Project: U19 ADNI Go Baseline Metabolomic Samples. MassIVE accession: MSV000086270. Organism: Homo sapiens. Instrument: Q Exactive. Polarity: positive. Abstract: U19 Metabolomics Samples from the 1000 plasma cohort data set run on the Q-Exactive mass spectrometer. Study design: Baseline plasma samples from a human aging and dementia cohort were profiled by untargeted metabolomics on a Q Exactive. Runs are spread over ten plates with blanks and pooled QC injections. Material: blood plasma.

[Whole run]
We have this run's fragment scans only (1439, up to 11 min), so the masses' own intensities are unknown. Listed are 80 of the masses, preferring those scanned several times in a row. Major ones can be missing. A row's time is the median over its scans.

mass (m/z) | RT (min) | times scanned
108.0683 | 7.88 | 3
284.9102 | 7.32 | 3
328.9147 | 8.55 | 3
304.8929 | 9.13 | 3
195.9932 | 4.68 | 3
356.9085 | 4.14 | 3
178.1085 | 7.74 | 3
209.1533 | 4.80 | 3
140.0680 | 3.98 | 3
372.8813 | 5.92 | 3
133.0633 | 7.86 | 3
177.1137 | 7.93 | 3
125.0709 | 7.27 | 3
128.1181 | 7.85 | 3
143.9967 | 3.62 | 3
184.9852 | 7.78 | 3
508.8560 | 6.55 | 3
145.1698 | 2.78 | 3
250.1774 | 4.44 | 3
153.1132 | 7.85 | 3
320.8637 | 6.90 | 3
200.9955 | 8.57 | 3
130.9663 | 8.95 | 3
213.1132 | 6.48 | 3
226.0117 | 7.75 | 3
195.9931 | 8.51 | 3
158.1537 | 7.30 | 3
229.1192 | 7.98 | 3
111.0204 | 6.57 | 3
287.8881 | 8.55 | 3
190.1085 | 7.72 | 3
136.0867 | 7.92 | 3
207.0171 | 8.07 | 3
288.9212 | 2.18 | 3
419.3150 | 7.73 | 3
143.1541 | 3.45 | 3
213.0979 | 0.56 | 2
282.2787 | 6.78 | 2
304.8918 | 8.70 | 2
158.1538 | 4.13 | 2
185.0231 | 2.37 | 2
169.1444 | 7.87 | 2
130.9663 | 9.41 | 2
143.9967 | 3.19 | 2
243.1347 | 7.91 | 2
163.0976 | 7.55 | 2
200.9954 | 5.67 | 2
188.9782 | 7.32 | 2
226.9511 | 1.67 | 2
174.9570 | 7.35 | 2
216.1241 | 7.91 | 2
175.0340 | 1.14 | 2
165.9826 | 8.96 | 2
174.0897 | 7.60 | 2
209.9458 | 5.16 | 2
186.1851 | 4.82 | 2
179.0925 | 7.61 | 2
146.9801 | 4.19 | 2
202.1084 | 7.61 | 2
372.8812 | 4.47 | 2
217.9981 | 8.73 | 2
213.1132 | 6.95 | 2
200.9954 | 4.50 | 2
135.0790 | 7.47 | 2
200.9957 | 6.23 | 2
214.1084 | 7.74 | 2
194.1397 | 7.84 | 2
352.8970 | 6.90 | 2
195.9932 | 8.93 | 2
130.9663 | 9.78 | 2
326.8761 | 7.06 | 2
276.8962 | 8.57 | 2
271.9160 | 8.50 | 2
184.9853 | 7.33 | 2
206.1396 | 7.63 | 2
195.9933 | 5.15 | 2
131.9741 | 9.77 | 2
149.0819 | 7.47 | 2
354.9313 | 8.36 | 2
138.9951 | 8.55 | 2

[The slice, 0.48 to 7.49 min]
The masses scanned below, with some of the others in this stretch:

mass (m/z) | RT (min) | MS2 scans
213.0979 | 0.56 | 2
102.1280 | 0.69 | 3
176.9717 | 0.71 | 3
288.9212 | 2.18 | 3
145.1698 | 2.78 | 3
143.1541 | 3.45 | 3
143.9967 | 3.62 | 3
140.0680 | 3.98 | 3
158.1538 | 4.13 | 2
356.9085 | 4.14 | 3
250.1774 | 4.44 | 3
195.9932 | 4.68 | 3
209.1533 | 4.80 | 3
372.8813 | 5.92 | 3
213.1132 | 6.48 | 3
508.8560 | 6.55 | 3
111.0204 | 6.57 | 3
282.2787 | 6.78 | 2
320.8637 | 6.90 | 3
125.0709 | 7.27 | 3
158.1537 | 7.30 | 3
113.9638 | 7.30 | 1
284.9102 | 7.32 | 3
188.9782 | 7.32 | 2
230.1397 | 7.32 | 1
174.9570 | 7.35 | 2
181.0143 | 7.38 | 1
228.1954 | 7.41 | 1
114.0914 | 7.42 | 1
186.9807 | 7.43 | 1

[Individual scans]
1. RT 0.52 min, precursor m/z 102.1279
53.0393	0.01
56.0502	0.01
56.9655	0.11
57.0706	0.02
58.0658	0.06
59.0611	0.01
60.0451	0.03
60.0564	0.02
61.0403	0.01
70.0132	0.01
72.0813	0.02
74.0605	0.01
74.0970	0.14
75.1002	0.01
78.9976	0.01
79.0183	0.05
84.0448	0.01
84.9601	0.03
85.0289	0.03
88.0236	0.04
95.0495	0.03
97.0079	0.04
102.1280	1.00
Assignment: [M+H]+ of C6H15N; best candidate, uncertain: Triethylamine, CCN(CC)CC.

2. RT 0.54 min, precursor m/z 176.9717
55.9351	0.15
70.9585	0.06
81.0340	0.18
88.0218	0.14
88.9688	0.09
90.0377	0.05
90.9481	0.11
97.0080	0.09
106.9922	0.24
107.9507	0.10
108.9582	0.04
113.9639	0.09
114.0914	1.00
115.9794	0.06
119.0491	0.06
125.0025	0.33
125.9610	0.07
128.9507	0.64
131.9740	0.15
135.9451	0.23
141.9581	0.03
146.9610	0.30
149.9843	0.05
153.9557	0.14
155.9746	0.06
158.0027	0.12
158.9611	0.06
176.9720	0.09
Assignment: Likely inorganic or metal-containing ion. Confidence 0.80.

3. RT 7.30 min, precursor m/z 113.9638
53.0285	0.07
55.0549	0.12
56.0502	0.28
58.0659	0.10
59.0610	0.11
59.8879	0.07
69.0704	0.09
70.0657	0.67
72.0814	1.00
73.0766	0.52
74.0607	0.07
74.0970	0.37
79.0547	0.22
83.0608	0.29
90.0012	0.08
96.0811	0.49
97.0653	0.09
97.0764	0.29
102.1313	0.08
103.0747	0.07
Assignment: No confident formula. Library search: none.

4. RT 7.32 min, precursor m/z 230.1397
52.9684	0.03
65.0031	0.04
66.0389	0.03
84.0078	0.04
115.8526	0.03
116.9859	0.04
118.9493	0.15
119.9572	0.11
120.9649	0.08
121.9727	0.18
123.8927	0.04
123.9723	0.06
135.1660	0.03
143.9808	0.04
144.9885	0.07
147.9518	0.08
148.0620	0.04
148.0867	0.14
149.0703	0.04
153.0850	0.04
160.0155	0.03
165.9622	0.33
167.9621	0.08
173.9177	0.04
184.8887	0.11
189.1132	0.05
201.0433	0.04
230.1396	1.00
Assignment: Best ion formula, uncertain: C12H16N5+. Another ion of the same compound would help confirm this.

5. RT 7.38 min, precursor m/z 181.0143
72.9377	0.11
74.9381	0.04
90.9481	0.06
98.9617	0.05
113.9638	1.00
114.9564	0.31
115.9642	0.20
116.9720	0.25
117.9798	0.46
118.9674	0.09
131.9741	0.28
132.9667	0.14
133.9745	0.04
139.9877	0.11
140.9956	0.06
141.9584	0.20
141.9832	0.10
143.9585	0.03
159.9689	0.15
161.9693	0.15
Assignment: Likely inorganic or metal-containing ion. Confidence 0.80.

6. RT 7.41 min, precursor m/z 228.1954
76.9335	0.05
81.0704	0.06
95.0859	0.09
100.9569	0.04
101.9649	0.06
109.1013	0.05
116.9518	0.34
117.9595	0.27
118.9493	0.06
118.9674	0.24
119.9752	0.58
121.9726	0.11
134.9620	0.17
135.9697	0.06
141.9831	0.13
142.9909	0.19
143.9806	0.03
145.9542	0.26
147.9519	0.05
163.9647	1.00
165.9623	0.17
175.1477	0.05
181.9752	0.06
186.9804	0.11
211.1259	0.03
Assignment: Best ion formula, uncertain: C13H26NO2+. Some main peaks are unassigned, so the spectrum may be mixed.

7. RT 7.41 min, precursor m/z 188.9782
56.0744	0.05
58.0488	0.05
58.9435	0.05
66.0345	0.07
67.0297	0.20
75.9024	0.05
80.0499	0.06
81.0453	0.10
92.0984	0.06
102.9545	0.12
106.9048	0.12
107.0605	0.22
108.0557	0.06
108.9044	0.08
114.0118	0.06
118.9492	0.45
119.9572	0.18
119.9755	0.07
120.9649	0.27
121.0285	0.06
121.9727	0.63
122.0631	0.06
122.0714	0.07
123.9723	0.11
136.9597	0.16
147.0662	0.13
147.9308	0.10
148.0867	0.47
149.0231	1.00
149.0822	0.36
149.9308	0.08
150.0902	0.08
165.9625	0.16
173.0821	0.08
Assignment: Likely inorganic or metal-containing ion. This scan alone may not settle the call. Confidence 0.78.

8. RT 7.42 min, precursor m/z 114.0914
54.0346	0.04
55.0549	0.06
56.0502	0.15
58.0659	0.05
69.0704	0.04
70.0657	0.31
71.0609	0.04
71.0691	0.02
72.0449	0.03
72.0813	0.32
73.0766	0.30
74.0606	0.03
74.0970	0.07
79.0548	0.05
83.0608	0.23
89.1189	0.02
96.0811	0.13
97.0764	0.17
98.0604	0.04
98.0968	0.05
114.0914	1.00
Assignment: Likely formula C6H11NO ([M+H]+, ion C6H12NO+). Confidence 0.76.
Annotated peaks:
- 54.0346 = C3H4N+ loss of C3H8O
- 55.0549 = C4H7+ loss of C2H5NO
- 56.0502 = C3H6N+ loss of C3H6O
- 58.0659 = C3H8N+ loss of C3H4O
- 69.0704 = C5H9+ loss of CH3NO
- 70.0657 = C4H8N+ loss of C2H4O
- 72.0449 = C3H6NO+ loss of C3H6
- 72.0813 = C4H10N+ loss of C2H2O
- 74.0606 = C3H8NO+ loss of C3H4
- 79.0548 = C6H7+ loss of H2O + NH3
- 96.0811 = C6H10N+ loss of H2O
- 98.0604 = C5H8NO+ loss of CH4
- 114.0914 = precursor

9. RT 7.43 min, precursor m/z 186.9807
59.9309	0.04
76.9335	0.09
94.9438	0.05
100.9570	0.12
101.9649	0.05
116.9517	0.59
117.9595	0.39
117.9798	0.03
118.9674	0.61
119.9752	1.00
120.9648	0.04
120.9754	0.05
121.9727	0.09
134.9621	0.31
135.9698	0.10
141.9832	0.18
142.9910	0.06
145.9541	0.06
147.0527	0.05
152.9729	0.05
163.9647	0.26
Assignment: Likely inorganic or metal-containing ion. Confidence 0.80.

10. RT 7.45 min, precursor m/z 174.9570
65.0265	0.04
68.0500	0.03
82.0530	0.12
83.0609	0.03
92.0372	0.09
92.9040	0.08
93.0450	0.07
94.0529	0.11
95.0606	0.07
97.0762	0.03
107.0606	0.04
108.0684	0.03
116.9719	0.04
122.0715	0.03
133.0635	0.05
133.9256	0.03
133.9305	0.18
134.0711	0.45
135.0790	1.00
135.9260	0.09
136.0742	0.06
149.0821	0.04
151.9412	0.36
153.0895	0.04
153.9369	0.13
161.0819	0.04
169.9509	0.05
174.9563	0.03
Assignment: No confident formula. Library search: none.

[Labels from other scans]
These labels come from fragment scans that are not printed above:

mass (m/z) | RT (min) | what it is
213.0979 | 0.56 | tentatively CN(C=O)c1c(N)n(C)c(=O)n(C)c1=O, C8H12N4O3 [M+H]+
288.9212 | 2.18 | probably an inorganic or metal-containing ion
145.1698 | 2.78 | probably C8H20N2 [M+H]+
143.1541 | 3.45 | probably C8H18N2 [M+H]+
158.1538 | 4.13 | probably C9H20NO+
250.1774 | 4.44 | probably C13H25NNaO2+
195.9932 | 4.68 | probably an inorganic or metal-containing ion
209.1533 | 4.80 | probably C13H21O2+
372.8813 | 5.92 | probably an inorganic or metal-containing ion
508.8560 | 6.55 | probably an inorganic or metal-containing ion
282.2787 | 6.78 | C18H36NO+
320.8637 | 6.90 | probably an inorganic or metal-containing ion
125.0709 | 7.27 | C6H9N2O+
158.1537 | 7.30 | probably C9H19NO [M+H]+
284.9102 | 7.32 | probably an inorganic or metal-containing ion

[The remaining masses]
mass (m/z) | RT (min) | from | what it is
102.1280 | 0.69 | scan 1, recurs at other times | tentatively Triethylamine, C6H15N [M+H]+, usually a lab contaminant (perhaps background, or a peak's tail)
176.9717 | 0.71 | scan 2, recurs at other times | probably an inorganic or metal-containing ion (perhaps background, or a peak's tail)
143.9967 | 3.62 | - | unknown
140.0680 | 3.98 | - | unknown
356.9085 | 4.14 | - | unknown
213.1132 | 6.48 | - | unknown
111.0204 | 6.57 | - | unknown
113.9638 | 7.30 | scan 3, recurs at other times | unknown (perhaps background, or a peak's tail)
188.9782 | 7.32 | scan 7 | probably an inorganic or metal-containing ion
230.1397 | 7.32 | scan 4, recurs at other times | tentatively C12H16N5+ (perhaps background, or a peak's tail)
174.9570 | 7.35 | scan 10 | unknown
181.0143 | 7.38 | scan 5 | probably an inorganic or metal-containing ion
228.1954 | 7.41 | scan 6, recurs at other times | tentatively C13H26NO2+ (the spectrum may be mixed) (perhaps background, or a peak's tail)
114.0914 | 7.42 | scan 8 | probably C6H11NO [M+H]+
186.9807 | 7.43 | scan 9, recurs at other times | probably an inorganic or metal-containing ion (perhaps background, or a peak's tail)